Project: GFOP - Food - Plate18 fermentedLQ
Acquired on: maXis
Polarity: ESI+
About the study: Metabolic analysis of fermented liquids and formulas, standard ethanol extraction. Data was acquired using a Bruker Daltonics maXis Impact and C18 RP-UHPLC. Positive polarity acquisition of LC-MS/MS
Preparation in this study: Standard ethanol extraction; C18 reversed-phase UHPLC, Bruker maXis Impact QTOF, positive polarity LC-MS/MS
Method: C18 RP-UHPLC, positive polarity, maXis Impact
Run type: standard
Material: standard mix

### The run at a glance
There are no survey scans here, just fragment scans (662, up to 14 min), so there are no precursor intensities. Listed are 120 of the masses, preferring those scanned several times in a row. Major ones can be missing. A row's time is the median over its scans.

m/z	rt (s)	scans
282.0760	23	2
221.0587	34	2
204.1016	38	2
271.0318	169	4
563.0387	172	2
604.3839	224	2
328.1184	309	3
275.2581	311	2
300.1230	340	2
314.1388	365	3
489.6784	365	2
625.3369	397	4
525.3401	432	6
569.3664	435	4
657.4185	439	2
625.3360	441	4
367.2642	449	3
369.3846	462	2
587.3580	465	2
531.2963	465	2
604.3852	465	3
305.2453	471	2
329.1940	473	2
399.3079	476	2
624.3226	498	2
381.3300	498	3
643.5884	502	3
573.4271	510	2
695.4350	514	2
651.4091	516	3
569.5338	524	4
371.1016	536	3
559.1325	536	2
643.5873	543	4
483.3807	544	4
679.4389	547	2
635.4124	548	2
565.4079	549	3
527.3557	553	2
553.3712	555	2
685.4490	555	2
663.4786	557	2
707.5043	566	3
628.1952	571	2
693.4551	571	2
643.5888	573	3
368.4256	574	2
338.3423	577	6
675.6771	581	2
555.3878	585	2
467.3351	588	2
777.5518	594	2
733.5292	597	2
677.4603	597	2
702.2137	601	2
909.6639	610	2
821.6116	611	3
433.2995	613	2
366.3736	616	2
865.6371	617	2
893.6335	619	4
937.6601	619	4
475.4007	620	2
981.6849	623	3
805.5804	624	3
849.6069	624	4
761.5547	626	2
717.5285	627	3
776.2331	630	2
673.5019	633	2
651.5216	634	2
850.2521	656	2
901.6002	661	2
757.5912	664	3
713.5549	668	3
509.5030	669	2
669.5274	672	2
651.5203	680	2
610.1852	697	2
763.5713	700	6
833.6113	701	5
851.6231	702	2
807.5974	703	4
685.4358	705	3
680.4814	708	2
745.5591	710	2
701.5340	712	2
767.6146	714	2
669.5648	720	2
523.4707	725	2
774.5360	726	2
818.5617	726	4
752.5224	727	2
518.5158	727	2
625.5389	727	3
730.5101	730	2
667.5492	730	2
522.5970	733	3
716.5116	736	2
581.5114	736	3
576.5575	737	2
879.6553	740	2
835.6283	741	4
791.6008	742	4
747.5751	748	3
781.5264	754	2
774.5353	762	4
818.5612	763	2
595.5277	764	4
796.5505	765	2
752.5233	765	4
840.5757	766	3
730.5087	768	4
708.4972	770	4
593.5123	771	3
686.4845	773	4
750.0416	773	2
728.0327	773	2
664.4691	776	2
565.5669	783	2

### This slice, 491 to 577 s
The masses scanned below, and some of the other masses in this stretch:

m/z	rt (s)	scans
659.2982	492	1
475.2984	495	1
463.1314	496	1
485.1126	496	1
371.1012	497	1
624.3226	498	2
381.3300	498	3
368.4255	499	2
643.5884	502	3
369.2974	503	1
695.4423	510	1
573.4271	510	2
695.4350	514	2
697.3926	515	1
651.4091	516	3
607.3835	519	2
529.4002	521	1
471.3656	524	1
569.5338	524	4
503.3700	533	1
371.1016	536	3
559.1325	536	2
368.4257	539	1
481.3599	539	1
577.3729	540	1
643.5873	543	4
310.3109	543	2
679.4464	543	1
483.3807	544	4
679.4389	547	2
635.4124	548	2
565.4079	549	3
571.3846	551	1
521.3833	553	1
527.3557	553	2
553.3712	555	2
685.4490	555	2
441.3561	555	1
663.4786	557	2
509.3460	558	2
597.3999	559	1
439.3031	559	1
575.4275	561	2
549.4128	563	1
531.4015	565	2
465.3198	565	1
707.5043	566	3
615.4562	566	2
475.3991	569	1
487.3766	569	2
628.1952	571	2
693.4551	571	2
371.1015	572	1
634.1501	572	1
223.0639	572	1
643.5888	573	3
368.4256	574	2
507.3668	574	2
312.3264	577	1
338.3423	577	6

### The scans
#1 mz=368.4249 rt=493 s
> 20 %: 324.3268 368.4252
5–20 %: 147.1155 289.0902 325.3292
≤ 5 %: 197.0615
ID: Tentative composition C25H54N+.

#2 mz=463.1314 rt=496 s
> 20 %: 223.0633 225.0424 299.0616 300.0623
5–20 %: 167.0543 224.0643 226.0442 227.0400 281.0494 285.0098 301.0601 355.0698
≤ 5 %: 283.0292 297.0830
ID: Reads as siloxane background ion.

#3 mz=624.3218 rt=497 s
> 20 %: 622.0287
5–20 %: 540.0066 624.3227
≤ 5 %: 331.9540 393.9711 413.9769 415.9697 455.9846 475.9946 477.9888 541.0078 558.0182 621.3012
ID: Tentative composition C28H50NO14+. This spectrum alone may not be enough to confirm it. Some main peaks are unassigned, so the spectrum may be mixed.

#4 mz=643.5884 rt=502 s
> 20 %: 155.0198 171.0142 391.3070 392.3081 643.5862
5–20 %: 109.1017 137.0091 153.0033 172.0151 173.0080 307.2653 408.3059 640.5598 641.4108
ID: Small ions: 109.1017 C8H13+.

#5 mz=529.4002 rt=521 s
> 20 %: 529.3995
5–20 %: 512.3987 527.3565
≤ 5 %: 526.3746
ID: Tentative composition C32H53N2O4+.

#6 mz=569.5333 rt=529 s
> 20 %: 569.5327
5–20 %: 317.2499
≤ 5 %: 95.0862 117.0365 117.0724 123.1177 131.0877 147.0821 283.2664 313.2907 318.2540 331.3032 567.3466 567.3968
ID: Small ions: 123.1177 C9H15+, 95.0862 C7H11+.

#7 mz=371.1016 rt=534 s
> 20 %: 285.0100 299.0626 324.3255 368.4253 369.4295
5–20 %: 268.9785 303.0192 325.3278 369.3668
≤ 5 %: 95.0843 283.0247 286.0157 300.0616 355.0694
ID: Reads as siloxane background ion.

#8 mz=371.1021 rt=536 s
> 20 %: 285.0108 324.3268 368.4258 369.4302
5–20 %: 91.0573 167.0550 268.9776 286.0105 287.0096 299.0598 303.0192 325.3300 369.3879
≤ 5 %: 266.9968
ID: Reads as siloxane background ion.

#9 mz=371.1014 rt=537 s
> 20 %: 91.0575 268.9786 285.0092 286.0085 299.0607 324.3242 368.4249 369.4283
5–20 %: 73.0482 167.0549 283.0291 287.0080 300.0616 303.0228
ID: Reads as siloxane background ion.

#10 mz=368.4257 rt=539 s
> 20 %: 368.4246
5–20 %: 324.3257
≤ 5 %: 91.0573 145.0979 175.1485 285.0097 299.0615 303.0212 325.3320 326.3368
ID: Tentative composition C25H54N+.

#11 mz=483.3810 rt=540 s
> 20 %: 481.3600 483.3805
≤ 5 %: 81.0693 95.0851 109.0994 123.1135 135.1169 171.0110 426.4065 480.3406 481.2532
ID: Tentative composition C30H52NaO3+. This spectrum alone may not be enough to confirm it.

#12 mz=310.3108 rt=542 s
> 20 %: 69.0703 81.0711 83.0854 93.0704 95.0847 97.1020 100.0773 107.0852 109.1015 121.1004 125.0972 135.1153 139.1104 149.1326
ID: Tentatively the lipid FA 20:1 amide (C20H39NO, [M+H]+).
Peak formulas, by exact mass:
- 69.0703: C5H9+
- 83.0854: C6H11+
- 93.0704: C7H9+
- 95.0847: C7H11+
- 97.1020: C7H13+
- 107.0852: C8H11+
- 109.1015: C8H13+
- 121.1004: C9H13+
- 125.0972: C8H13O+ (C12H27N lost)
- 149.1326: C11H17+

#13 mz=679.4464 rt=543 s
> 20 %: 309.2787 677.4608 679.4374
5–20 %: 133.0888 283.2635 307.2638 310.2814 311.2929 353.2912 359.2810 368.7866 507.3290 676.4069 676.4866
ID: No confident match or formula.

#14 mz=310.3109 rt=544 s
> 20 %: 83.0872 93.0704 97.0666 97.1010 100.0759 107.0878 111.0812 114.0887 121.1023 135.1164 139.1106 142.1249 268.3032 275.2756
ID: Small ions: 111.0812 C7H11O+, 97.1010 C7H13+, 93.0704 C7H9+.

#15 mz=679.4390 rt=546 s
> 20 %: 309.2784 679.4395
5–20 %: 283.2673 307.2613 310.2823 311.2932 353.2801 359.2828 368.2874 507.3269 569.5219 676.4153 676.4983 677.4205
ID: Unknown.

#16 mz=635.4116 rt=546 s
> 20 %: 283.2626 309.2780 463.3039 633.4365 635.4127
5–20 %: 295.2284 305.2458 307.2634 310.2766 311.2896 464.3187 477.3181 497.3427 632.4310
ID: No confident match or formula.

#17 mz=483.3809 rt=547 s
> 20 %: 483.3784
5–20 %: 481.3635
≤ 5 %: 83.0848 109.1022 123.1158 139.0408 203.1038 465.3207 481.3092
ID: Small ions: 109.1022 C8H13+, 83.0848 C6H11+. Candidate ion formulas, none certain: C27H51N2O5+, score 0.18.

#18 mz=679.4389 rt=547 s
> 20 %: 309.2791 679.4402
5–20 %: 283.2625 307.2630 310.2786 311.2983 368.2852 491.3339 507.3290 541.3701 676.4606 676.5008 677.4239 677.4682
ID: Not annotated.

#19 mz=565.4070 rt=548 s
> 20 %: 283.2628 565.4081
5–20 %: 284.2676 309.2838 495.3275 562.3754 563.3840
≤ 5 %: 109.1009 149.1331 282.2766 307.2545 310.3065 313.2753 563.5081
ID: Small ions: 149.1331 C11H17+, 109.1009 C8H13+.

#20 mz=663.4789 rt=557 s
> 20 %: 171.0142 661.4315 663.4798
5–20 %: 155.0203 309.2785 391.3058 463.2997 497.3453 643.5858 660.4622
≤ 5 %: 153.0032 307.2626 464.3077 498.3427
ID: Unassigned.

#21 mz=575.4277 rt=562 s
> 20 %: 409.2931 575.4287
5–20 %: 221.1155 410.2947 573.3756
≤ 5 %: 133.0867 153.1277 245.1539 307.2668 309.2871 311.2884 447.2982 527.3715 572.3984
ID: Small ions: 153.1277 C10H17O+, 133.0867 C6H13O3+.

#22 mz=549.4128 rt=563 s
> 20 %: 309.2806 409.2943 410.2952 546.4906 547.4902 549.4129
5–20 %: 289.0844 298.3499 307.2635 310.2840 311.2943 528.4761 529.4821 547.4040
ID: Not annotated.

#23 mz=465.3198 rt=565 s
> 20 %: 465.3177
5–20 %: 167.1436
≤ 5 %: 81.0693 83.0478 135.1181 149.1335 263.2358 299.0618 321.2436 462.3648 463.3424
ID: Small ions: 167.1436 C11H19O+, 149.1335 C11H17+, 81.0693 C6H9+.

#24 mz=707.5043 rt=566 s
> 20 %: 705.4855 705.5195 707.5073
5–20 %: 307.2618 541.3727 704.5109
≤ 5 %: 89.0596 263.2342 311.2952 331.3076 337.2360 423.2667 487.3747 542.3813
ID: Small ions: 89.0596 C4H9O2+.

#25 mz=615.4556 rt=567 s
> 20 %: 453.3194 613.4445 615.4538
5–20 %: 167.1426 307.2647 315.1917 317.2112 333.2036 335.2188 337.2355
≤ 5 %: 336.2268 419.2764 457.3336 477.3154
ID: Not annotated.

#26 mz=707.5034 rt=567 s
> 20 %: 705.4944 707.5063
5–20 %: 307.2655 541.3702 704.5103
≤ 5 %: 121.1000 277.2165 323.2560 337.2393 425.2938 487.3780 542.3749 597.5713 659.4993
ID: Unassigned.

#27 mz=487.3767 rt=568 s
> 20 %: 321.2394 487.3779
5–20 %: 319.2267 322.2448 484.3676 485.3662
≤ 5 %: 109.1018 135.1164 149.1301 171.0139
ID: Small ions: 135.1164 C10H15+, 109.1018 C8H13+.

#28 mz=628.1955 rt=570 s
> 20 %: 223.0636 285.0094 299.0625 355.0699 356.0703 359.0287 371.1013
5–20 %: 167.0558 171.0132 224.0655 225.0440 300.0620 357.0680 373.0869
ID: Reads as siloxane background ion.

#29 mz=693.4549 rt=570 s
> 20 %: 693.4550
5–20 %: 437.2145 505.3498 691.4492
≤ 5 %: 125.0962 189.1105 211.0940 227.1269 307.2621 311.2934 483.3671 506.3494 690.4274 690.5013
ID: Tentative composition C37H66NaO10+.
Peak formulas, by exact mass:
- 125.0962: C8H13O+
- 211.0940: C9H16NaO4+
- 311.2934: C20H39O2+
- 437.2145: C21H34NaO8+
- 693.4550: precursor

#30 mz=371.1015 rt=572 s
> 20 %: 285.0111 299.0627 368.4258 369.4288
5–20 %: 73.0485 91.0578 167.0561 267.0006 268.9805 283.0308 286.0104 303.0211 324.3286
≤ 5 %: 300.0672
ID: Reads as siloxane background ion.

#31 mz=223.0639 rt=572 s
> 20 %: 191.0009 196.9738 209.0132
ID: Tentative composition C9H19S3+. Some main peaks are unassigned, so the spectrum may be mixed.

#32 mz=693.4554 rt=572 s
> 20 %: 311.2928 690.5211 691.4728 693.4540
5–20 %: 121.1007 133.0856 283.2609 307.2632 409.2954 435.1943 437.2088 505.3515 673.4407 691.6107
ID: Ion formula C37H66NaO10+; adduct and structure open. A better scan would help confirm this.

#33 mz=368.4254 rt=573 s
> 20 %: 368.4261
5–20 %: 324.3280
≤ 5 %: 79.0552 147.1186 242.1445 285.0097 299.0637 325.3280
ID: Tentative composition C25H54N+.

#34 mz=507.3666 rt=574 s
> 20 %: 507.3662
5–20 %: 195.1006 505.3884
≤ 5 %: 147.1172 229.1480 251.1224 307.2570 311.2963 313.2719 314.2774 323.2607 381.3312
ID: Tentative composition C28H52NaO6+.

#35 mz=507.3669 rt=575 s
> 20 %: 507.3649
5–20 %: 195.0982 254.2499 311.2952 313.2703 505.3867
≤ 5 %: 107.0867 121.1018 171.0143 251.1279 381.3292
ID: Tentative composition C28H52NaO6+. A better scan would help confirm this.

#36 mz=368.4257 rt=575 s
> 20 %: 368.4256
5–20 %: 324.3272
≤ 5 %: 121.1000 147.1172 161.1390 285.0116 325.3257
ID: Tentative composition C25H54N+.

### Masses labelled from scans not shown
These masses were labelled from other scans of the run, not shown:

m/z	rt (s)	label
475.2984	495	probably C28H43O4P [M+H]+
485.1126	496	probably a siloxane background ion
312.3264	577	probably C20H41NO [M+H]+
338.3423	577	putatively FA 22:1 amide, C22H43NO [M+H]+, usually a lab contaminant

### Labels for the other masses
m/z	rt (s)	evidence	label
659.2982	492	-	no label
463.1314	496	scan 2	probably a siloxane background ion
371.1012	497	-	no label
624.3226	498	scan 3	tentatively C28H50NO14+ (the spectrum may be mixed)
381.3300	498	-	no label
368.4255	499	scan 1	tentatively C25H54N+
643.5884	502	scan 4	no label
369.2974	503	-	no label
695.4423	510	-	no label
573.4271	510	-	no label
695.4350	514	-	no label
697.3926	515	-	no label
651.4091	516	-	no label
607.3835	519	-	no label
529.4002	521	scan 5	tentatively C32H53N2O4+
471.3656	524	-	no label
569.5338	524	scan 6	no label
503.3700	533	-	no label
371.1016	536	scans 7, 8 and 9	probably a siloxane background ion
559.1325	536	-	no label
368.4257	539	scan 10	tentatively C25H54N+
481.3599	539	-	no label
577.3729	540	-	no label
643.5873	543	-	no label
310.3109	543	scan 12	tentatively FA 20:1 amide, C20H39NO [M+H]+
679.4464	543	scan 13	no label
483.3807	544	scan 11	tentatively C30H52NaO3+
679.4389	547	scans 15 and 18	no label
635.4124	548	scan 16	no label
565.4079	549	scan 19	no label
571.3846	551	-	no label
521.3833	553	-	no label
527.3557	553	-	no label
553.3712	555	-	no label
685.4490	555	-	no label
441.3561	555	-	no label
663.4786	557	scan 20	no label
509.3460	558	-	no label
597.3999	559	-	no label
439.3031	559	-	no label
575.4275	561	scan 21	no label
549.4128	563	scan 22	no label
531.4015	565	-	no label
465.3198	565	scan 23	no label
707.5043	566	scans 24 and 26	no label
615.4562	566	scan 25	no label
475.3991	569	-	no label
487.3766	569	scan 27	no label
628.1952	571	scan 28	probably a siloxane background ion
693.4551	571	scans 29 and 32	tentatively C37H66NaO10+
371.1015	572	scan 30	probably a siloxane background ion
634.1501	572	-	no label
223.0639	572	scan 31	tentatively C9H19S3+ (the spectrum may be mixed)
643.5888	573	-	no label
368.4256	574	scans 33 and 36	tentatively C25H54N+
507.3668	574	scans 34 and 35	tentatively C28H52NaO6+